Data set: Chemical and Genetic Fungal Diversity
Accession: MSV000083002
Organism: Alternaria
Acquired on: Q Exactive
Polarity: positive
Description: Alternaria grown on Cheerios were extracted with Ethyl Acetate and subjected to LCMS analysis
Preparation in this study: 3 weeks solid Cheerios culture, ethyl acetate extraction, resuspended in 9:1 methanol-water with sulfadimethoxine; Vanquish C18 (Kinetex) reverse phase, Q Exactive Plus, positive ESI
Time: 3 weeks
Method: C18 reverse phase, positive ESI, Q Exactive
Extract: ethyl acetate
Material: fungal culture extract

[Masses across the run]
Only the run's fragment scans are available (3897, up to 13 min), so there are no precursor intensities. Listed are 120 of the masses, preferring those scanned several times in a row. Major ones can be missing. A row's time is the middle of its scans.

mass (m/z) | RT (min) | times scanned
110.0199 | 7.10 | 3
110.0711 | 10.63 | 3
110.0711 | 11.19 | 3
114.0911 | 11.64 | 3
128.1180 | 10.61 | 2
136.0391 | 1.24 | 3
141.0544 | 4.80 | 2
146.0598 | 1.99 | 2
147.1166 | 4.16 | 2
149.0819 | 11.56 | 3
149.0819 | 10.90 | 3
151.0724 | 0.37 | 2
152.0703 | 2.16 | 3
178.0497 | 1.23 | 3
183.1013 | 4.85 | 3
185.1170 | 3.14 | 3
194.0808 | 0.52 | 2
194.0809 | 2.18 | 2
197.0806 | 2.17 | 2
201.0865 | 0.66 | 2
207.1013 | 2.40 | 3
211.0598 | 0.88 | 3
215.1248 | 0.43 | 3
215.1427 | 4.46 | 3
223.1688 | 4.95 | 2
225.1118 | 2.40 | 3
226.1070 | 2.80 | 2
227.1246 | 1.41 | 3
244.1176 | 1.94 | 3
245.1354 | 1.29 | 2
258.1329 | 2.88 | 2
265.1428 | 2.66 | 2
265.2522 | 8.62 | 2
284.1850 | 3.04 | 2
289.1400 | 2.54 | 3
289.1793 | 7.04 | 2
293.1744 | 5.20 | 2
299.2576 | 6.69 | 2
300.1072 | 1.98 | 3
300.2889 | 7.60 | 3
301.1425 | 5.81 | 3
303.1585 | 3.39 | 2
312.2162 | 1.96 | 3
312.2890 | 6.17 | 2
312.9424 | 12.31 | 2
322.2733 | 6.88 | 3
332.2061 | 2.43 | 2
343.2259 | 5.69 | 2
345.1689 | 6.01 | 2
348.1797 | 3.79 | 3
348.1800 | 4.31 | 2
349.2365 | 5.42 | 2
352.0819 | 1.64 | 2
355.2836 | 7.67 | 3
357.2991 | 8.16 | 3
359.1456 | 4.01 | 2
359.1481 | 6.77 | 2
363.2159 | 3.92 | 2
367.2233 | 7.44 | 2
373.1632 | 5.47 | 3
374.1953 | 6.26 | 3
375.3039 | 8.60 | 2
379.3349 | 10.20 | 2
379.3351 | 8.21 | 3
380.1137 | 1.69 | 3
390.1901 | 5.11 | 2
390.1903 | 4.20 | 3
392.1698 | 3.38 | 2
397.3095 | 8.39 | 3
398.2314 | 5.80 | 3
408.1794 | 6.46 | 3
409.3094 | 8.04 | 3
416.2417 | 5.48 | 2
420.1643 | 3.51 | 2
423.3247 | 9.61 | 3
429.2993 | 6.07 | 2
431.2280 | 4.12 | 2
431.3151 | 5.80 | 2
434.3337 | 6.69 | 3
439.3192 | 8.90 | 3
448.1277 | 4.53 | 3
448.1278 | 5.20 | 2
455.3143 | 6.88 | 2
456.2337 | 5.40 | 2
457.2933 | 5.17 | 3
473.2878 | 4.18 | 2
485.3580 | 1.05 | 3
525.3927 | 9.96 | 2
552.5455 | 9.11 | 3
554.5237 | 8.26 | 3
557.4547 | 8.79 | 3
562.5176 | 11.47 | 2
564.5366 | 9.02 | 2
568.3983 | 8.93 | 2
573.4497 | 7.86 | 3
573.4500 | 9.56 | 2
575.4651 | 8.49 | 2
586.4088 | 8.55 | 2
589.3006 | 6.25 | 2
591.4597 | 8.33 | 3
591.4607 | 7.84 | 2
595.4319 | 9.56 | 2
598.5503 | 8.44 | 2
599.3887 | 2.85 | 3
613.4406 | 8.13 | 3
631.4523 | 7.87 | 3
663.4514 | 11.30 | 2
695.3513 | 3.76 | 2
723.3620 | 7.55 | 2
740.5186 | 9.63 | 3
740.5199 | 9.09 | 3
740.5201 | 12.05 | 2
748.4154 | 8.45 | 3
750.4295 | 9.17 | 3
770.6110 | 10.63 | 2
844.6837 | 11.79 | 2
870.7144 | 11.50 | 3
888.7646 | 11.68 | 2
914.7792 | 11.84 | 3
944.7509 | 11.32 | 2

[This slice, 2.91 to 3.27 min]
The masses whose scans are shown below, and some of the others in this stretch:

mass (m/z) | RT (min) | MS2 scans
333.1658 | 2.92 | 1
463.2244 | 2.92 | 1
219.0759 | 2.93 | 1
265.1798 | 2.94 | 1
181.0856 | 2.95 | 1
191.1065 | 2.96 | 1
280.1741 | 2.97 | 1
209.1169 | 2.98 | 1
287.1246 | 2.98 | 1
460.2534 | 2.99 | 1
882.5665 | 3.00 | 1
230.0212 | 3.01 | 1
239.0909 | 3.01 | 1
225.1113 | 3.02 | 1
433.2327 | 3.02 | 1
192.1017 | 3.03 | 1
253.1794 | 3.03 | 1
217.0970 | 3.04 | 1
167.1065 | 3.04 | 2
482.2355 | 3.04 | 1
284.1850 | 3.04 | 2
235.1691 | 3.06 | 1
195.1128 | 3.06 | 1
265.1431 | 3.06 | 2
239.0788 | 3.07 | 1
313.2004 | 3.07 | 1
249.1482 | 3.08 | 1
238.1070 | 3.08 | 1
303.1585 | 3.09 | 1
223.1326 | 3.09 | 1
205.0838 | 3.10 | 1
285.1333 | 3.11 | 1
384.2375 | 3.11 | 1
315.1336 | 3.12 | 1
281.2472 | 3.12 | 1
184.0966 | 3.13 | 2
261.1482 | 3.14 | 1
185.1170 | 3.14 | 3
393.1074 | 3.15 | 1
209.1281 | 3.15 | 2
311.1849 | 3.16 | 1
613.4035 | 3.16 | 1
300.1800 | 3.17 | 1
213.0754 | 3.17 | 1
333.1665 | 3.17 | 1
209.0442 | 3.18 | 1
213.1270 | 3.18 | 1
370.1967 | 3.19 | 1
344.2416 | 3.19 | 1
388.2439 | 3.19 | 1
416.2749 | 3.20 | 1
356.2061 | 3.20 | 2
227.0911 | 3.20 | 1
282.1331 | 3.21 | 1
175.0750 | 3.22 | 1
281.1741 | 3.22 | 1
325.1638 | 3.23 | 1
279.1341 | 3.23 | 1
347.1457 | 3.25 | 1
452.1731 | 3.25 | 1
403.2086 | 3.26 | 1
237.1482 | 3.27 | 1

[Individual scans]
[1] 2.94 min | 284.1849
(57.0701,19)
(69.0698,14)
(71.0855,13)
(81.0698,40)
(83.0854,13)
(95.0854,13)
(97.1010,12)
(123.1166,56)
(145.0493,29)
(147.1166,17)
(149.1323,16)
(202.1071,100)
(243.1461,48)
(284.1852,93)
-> Best ion formula, uncertain: C15H26NO4+. Confidence 0.68.
Peak formulas, by exact mass:
- 57.0701 C4H9+
- 69.0698 C5H9+
- 71.0855 C5H11+
- 81.0698 C6H9+
- 83.0854 C6H11+
- 95.0854 C7H11+
- 97.1010 C7H13+
- 123.1166 C9H15+
- 145.0493 C6H9O4+
- 149.1323 C11H17+
- 202.1071 C9H16NO4+ (loss of C6H10)
- 284.1852 precursor

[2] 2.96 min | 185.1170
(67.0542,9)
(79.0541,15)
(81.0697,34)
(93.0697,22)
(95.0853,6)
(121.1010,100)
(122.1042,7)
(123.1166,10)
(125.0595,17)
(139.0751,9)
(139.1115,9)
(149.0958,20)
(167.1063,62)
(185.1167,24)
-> C10H17O3+; most likely C10H16O3 as [M+H]+. No structure assigned. Confidence 0.94.
Peak formulas, by exact mass:
- 67.0542 C5H7+
- 79.0541 C6H7+
- 81.0697 C6H9+
- 93.0697 C7H9+ (loss of C3H8O3)
- 95.0853 C7H11+ (loss of C3H6O3)
- 123.1166 C9H15+ (loss of CH2O3)
- 125.0595 C7H9O2+ (loss of C3H8O)
- 139.0751 C8H11O2+ (loss of C2H6O)
- 139.1115 C9H15O+ (loss of CH2O2)
- 149.0958 C10H13O+ (loss of 2 H2O)
- 167.1063 C10H15O2+ (loss of H2O)
- 185.1167 precursor

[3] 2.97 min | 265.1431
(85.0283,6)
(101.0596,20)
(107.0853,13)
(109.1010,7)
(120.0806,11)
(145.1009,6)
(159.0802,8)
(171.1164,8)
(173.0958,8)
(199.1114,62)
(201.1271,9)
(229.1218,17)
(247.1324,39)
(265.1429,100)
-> Level 4: C15H21O4+.
Peak formulas, by exact mass:
- 85.0283 C4H5O2+
- 101.0596 C5H9O2+
- 107.0853 C8H11+
- 109.1010 C8H13+
- 145.1009 C11H13+
- 159.0802 C11H11O+
- 171.1164 C13H15+ (loss of C2H6O4)
- 173.0958 C12H13O+ (loss of C3H8O3)
- 199.1114 C14H15O+
- 201.1271 C14H17O+ (loss of CH2O2 + H2O)
- 229.1218 C15H17O2+ (loss of 2 H2O)
- 247.1324 C15H19O3+ (loss of H2O)
- 265.1429 precursor

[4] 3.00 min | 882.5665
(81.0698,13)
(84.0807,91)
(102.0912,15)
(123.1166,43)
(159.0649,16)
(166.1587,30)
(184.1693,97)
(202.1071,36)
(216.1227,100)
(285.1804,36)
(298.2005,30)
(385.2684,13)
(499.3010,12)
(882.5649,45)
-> Low-mass fragments fit 166.1587 C11H20N+, 159.0649 C7H11O4+, 123.1166 C9H15+, 102.0912 C5H12NO+, 84.0807 C5H10N+, 81.0698 C6H9+.

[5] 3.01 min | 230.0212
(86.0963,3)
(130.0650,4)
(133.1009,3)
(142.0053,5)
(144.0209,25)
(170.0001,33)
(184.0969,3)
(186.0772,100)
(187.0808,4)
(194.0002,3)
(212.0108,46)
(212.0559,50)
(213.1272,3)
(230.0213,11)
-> C9H9ClNO4+; most likely C9H8ClNO4 as [M+H]+. No structure assigned.

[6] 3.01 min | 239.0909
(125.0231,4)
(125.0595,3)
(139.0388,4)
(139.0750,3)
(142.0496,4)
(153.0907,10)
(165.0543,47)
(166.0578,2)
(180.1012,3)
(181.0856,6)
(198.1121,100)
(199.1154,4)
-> Best ion formula, uncertain: C12H15O5+. Much of the strong signal is not assigned to this ion.

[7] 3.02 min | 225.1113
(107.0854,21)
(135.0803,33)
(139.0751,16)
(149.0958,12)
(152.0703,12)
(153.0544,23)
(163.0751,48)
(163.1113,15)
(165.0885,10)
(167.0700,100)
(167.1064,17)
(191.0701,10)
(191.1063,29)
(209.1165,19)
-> C12H17O4+; most likely C12H16O4 as [M+H]+. No structure assigned. Confidence 0.85.
Ranked candidates for C12H16O4 [M+H]+:
- CCOc1cc(C2OCC(C)O2)ccc1O, p=17%
- not listed, p=83%
Peak formulas, by exact mass:
- 107.0854 C8H11+
- 135.0803 C9H11O+ (loss of C3H6O3)
- 139.0751 C8H11O2+ (loss of C4H6O2)
- 149.0958 C10H13O+ (loss of C2H4O3)
- 153.0544 C8H9O3+ (loss of C4H8O)
- 163.0751 C10H11O2+ (loss of C2H6O2)
- 163.1113 C11H15O+ (loss of CH2O3)
- 167.0700 C9H11O3+ (loss of C3H6O)
- 167.1064 C10H15O2+ (loss of C2H2O2)
- 191.0701 C11H11O3+

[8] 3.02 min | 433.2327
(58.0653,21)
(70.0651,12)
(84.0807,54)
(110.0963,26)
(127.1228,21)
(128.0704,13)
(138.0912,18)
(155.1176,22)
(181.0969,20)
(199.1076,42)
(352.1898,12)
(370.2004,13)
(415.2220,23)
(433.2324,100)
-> Ranked ion formulas (unconfirmed): C23H33N2O6+ 0.92. The first would be C23H32N2O6 as [M+H]+. If C23H33N2O6+: fragments: 415.2220 C23H31N2O5+, 370.2004 C22H28NO4+, 352.1898 C22H26NO3+, 199.1076 C9H15N2O3+, 181.0969 C9H13N2O2+, 155.1176 C8H15N2O+, 138.0912 C8H12NO+, 128.0704 C6H10NO2+, 127.1228 C7H15N2+, 110.0963 C7H12N+, 84.0807 C5H10N+, 70.0651 C4H8N+, 58.0653 C3H8N+. Precursor loses H2O to 415.2220.

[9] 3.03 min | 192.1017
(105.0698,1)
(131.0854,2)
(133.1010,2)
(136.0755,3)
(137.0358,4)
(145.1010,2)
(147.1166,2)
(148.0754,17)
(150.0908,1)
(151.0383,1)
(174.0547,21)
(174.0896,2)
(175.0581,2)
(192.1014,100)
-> Composition C11H14NO2+; not identified further.

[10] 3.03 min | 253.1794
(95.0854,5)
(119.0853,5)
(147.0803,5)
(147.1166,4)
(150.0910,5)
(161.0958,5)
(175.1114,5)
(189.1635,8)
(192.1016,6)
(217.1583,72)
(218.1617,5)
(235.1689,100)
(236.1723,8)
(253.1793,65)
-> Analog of Valerenic acid (CC(=CC1CCC(C)C2CCC(C)=C12)C(=O)O); mass difference +18.0106, +H2O. That gives C15H25O3+. The scaffold is a hypothesis.
Peak formulas, by exact mass:
- 95.0854 C7H11+
- 119.0853 C9H11+
- 175.1114 C12H15O+
- 189.1635 C14H21+ (loss of CH2O2 + H2O)
- 217.1583 C15H21O+ (loss of 2 H2O)
- 235.1689 C15H23O2+ (loss of H2O)
- 253.1793 precursor

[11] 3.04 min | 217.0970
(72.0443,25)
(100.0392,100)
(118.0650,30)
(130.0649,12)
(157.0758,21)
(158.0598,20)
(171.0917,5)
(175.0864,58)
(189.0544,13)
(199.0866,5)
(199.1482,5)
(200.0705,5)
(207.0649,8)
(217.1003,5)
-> [M+H]+ of C12H12N2O2; best candidate, uncertain: N-Acetyl-beta-oxotryptamine, CC(=O)NCC(=O)c1c[nH]c2ccccc12. Confidence 0.70. Class: Indoles and derivatives.
Ranked candidates for C12H12N2O2 [M+H]+:
- N-Acetyl-beta-oxotryptamine, CC(=O)NCC(=O)c1c[nH]c2ccccc12, p=70%
- N-[(1S)-1-(1H-indol-3-yl)-2-oxoethyl]acetamide, CC(=O)NC(C=O)c1c[nH]c2ccccc12, p=4%
- not listed, p=26%
Peak formulas, by exact mass:
- 72.0443 C3H6NO+
- 100.0392 C4H6NO2+
- 118.0650 C8H8N+ (loss of C4H5NO2)
- 130.0649 C9H8N+ (loss of C3H5NO2)
- 157.0758 C10H9N2+ (loss of C2H4O2)
- 158.0598 C10H8NO+ (loss of C2H5NO)
- 171.0917 C11H11N2+ (loss of CH2O2)
- 175.0864 C10H11N2O+ (loss of C2H2O)
- 199.0866 C12H11N2O+ (loss of H2O)
- 200.0705 C12H10NO2+ (loss of NH3)

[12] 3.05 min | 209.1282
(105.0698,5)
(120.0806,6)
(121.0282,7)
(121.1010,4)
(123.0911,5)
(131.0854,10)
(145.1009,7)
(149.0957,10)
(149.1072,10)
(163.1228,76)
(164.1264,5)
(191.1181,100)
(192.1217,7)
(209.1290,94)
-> Composition C11H17N2O2+; not identified further. Confidence 0.99.
Peak formulas, by exact mass:
- 105.0698 C8H9+
- 120.0806 C8H10N+ (loss of C3H7NO2)
- 121.0282 C7H5O2+ (loss of C4H12N2)
- 123.0911 C7H11N2+ (loss of C4H6O2)
- 131.0854 C10H11+ (loss of CH6N2O2)
- 149.0957 C10H13O+ (loss of CH4N2O)
- 149.1072 C9H13N2+ (loss of C2H4O2)
- 163.1228 C10H15N2+ (loss of CH2O2)
- 191.1181 C11H15N2O+ (loss of H2O)
- 209.1290 precursor

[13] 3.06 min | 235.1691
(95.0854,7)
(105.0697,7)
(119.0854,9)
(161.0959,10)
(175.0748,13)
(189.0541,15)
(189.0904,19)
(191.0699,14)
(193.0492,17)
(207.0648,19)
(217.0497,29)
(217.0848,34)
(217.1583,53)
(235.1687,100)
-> Composition C15H23O2+; not identified further.

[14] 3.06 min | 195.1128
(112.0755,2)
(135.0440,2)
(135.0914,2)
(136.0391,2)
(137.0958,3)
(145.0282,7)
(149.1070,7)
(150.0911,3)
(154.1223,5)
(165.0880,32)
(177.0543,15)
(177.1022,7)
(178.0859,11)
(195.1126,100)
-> Best ion formula, uncertain: C10H15N2O2+. A better scan would help confirm this.

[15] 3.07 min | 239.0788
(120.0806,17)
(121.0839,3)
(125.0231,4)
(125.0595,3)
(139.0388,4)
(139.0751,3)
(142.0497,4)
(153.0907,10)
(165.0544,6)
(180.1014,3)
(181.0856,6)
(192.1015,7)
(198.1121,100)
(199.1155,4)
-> Elutes with scan 11, and the two masses fit one molecule, C12H12N2O2, as [M+H]+ there and [M+Na]+ here. The ion is then C12H12N2NaO2+.

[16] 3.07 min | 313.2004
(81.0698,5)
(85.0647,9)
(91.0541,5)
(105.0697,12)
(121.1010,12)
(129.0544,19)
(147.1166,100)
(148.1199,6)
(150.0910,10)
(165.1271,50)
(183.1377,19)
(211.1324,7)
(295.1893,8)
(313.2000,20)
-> Best ion formula, uncertain: C17H29O5+. Confidence 0.90.
Peak formulas, by exact mass:
- 81.0698 C6H9+
- 85.0647 C5H9O+
- 91.0541 C7H7+
- 105.0697 C8H9+
- 129.0544 C6H9O3+
- 165.1271 C11H17O+
- 183.1377 C11H19O2+
- 211.1324 C12H19O3+
- 295.1893 C17H27O4+ (loss of H2O)
- 313.2000 precursor

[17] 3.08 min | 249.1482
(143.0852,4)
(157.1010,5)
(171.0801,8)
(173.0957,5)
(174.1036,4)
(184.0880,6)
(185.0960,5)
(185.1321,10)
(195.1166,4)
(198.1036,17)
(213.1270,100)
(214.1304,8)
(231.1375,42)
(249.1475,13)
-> Composition C15H21O3+; not identified further. Confidence 1.00. Class: Indanes.
Peak formulas, by exact mass:
- 143.0852 C11H11+
- 157.1010 C12H13+ (loss of C3H8O3)
- 171.0801 C12H11O+
- 173.0957 C12H13O+ (loss of C3H8O2)
- 185.0960 C13H13O+
- 185.1321 C14H17+ (loss of CH2O2 + H2O)
- 198.1036 C14H14O+•
- 213.1270 C15H17O+ (loss of 2 H2O)
- 231.1375 C15H19O2+ (loss of H2O)
- 249.1475 precursor

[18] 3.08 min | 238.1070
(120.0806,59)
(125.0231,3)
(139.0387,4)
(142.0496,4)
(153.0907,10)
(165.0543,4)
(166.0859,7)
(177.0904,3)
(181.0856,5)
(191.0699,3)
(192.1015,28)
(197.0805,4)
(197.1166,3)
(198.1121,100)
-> C12H16NO4+; most likely C12H15NO4 as [M+H]+. No structure assigned. Confidence 0.91.
Peak formulas, by exact mass:
- 120.0806 C8H10N+
- 153.0907 C9H13O2+ (loss of C3H3NO2)
- 166.0859 C9H12NO2+ (loss of C3H4O2)
- 181.0856 C10H13O3+ (loss of C2H3NO)
- 192.1015 C11H14NO2+ (loss of CH2O2)
- 197.0805 C10H13O4+ (loss of C2H3N)

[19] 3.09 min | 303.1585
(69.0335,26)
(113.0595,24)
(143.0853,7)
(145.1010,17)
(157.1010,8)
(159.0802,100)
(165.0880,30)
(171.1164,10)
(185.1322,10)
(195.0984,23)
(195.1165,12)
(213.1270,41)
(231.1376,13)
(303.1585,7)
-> Composition C18H23O4+; not identified further. Confidence 0.99.
Peak formulas, by exact mass:
- 69.0335 C4H5O+
- 113.0595 C6H9O2+
- 143.0853 C11H11+
- 145.1010 C11H13+
- 157.1010 C12H13+
- 159.0802 C11H11O+
- 171.1164 C13H15+
- 185.1322 C14H17+
- 195.1165 C15H15+
- 213.1270 C15H17O+ (loss of C3H6O3)
- 231.1376 C15H19O2+ (loss of C3H4O2)
- 303.1585 precursor

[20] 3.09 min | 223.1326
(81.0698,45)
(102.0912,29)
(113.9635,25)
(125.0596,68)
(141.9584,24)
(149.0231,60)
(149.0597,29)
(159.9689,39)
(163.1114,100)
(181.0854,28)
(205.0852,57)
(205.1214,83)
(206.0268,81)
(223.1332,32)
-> Precursor loses H2O to 205.1214, C3H6 to 181.0854, C2H4O2 to 163.1114. Low-mass fragments fit 163.1114 C11H15O+, 125.0596 C7H9O2+, 102.0912 C5H12NO+, 81.0698 C6H9+.

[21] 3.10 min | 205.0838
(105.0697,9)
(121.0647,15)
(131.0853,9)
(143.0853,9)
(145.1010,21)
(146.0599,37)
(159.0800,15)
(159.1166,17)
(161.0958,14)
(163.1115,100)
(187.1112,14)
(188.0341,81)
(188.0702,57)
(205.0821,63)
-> Best ion formula, uncertain: C10H14NaO3+. A better scan would help confirm this. Much of the strong signal is not assigned to this ion.

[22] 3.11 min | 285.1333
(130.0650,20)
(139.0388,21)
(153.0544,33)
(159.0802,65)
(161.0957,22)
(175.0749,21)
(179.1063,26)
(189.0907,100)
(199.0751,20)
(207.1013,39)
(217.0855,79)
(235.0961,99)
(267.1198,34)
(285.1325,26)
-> C14H21O6+; most likely C14H20O6 as [M+H]+. No structure assigned. Confidence 0.94.
Peak formulas, by exact mass:
- 139.0388 C7H7O3+
- 153.0544 C8H9O3+
- 159.0802 C11H11O+
- 161.0957 C11H13O+
- 175.0749 C11H11O2+
- 179.1063 C11H15O2+
- 189.0907 C12H13O2+
- 199.0751 C13H11O2+
- 207.1013 C12H15O3+ (loss of C2H6O3)
- 217.0855 C13H13O3+
- 235.0961 C13H15O4+
- 285.1325 precursor

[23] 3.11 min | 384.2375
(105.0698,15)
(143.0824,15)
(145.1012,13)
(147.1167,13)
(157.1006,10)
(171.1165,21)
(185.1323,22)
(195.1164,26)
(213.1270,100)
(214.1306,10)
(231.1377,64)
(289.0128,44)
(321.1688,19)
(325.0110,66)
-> Low-mass fragments fit 171.1165 C13H15+, 157.1006 C12H13+, 145.1012 C11H13+, 105.0698 C8H9+.

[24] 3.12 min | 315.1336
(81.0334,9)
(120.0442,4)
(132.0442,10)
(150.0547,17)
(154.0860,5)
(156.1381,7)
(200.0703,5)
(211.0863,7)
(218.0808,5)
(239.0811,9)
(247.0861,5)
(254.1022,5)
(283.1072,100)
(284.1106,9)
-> Best ion formula, uncertain: C17H19N2O4+. Confidence 0.72.
Peak formulas, by exact mass:
- 81.0334 C5H5O+
- 132.0442 C8H6NO+
- 150.0547 C8H8NO2+
- 154.0860 C8H12NO2+
- 200.0703 C12H10NO2+
- 211.0863 C13H11N2O+
- 218.0808 C12H12NO3+ (loss of C5H7NO)
- 239.0811 C14H11N2O2+ (loss of C3H8O2)
- 247.0861 C16H11N2O+
- 283.1072 C16H15N2O3+ (loss of CH4O)

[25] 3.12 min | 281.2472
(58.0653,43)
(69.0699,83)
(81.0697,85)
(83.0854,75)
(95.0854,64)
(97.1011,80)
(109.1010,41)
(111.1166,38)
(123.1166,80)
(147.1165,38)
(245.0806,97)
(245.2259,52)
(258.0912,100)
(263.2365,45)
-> Composition C18H33O2+; not identified further. Confidence 0.98.
Peak formulas, by exact mass:
- 69.0699 C5H9+
- 81.0697 C6H9+
- 83.0854 C6H11+
- 95.0854 C7H11+
- 97.1011 C7H13+
- 109.1010 C8H13+
- 111.1166 C8H15+
- 123.1166 C9H15+
- 245.2259 C18H29+ (loss of 2 H2O)
- 263.2365 C18H31O+ (loss of H2O)

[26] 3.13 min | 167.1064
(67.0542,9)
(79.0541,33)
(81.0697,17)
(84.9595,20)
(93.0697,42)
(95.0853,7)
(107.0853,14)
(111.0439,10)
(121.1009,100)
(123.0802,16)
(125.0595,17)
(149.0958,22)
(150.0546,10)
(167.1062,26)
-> Composition C10H15O2+; not identified further. Confidence 1.00.
Peak formulas, by exact mass:
- 67.0542 C5H7+
- 79.0541 C6H7+ (loss of C4H8O2)
- 81.0697 C6H9+ (loss of C4H6O2)
- 93.0697 C7H9+ (loss of C3H6O2)
- 95.0853 C7H11+ (loss of C3H4O2)
- 107.0853 C8H11+ (loss of C2H4O2)
- 111.0439 C6H7O2+ (loss of C4H8)
- 123.0802 C8H11O+ (loss of C2H4O)
- 125.0595 C7H9O2+ (loss of C3H6)
- 149.0958 C10H13O+ (loss of H2O)
- 167.1062 precursor

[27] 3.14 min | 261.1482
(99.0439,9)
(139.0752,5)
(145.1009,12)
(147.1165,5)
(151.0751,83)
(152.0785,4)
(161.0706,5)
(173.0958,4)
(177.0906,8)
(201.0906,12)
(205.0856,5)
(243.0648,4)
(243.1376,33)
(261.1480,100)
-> Composition C16H21O3+; not identified further. Confidence 1.00.
Peak formulas, by exact mass:
- 99.0439 C5H7O2+
- 139.0752 C8H11O2+
- 145.1009 C11H13+
- 151.0751 C9H11O2+
- 173.0958 C12H13O+ (loss of C4H8O2)
- 177.0906 C11H13O2+ (loss of C5H8O)
- 201.0906 C13H13O2+ (loss of C3H8O)
- 205.0856 C12H13O3+ (loss of C4H8)
- 243.1376 C16H19O2+ (loss of H2O)
- 261.1480 precursor

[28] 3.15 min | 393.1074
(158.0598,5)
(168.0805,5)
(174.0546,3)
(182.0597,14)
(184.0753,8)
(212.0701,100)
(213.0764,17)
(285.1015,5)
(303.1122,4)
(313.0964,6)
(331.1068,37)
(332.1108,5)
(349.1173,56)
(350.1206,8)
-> Best ion formula, uncertain: C21H17N2O6+. Confidence 0.59.
Peak formulas, by exact mass:
- 158.0598 C10H8NO+
- 168.0805 C12H10N+
- 182.0597 C12H8NO+
- 184.0753 C12H10NO+
- 212.0701 C13H10NO2+
- 285.1015 C19H13N2O+
- 313.0964 C20H13N2O2+ (loss of CH4O4)
- 331.1068 C20H15N2O3+ (loss of CH2O3)
- 349.1173 C20H17N2O4+ (loss of CO2)

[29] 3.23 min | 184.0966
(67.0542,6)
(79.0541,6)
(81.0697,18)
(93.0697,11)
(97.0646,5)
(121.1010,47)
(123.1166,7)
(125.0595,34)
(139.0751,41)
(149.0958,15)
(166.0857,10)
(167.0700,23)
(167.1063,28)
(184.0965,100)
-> C9H14NO3+; most likely C9H13NO3 as [M+H]+. No structure assigned. Confidence 0.91.
Ranked candidates for C9H13NO3 [M+H]+:
- 3-Aipta, CC(=O)C1=C(O)C(C(C)C)NC1=O, p=19%
- not listed, p=81%
Peak formulas, by exact mass:
- 67.0542 C5H7+
- 79.0541 C6H7+
- 81.0697 C6H9+
- 93.0697 C7H9+ (loss of C2H5NO3)
- 97.0646 C6H9O+ (loss of C3H5NO2)
- 125.0595 C7H9O2+ (loss of C2H5NO)
- 139.0751 C8H11O2+ (loss of CH3NO)
- 166.0857 C9H12NO2+ (loss of H2O)
- 167.0700 C9H11O3+ (loss of NH3)
- 184.0965 precursor

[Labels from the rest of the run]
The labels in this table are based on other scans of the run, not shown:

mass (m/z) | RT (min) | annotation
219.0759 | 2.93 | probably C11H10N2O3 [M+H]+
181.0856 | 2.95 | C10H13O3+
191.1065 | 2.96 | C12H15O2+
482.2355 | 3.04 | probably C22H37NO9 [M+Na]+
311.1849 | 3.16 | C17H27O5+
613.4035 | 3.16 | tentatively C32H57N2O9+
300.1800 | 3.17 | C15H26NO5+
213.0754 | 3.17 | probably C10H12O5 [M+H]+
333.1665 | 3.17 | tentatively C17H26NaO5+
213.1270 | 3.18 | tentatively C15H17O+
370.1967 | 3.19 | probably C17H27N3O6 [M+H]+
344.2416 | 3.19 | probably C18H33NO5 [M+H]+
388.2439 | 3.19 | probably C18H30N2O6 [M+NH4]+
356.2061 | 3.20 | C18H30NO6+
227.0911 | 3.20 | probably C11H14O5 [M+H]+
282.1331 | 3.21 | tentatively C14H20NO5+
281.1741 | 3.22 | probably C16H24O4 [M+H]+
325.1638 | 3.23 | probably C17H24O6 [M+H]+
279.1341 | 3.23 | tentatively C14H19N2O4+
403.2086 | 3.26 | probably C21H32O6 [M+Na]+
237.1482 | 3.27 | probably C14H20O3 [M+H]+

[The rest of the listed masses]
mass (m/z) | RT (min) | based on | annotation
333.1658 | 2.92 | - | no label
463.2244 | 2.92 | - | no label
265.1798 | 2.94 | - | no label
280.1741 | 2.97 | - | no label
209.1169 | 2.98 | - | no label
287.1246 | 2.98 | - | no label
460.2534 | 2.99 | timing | probably [M+H]+ of the molecule that gives 482.2355 (C22H37NO9)
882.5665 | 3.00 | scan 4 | no label
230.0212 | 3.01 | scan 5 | probably C9H8ClNO4 [M+H]+
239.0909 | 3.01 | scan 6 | tentatively C12H15O5+ (the spectrum may be mixed)
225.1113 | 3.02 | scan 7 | probably C12H16O4 [M+H]+
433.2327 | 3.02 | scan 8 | no label
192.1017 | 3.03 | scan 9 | probably C11H14NO2+
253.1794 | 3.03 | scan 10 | C15H25O3+
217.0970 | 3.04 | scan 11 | tentatively N-Acetyl-beta-oxotryptamine, C12H12N2O2 [M+H]+
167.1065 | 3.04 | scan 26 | C10H15O2+
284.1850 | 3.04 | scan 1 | tentatively C15H26NO4+
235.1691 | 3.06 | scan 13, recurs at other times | probably C15H23O2+ (perhaps background, or a peak's tail)
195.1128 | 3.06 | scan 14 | tentatively C10H15N2O2+
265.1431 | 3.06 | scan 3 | C15H21O4+
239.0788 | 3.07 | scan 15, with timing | probably [M+Na]+ of the molecule that gives 217.0970 (tentatively N-Acetyl-beta-oxotryptamine)
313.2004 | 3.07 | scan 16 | tentatively C17H29O5+
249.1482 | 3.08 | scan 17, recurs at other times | C15H21O3+ (perhaps background, or a peak's tail)
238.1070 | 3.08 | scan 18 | probably C12H15NO4 [M+H]+
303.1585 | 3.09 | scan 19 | C18H23O4+
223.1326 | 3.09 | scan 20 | no label
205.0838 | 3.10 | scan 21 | tentatively C10H14NaO3+ (the spectrum may be mixed)
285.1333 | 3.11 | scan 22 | probably C14H20O6 [M+H]+
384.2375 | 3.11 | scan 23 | no label
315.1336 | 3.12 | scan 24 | tentatively C17H19N2O4+
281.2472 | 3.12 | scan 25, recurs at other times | C18H33O2+ (perhaps background, or a peak's tail)
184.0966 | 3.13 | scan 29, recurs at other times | probably C9H13NO3 [M+H]+ (perhaps background, or a peak's tail)
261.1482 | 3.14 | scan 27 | C16H21O3+
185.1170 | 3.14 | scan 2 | probably C10H16O3 [M+H]+
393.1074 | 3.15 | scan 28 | tentatively C21H17N2O6+
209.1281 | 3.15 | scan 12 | C11H17N2O2+
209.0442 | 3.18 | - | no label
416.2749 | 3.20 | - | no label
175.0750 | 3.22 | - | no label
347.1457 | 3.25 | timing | probably [M+Na]+ of the molecule that gives 325.1638 (C17H24O6)
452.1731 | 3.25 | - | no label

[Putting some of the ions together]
- At 3.04 min, 2 masses probably come from one molecule, tentatively N-Acetyl-beta-oxotryptamine (C12H12N2O2): 217.0970 [M+H]+ and 239.0788 [M+Na]+.
- At 3.04 min, 2 masses probably come from one molecule, C22H37NO9: 482.2355 [M+Na]+ and 460.2534 [M+H]+.
- At 3.23 min, 2 masses probably come from one molecule, C17H24O6: 325.1638 [M+H]+ and 347.1457 [M+Na]+.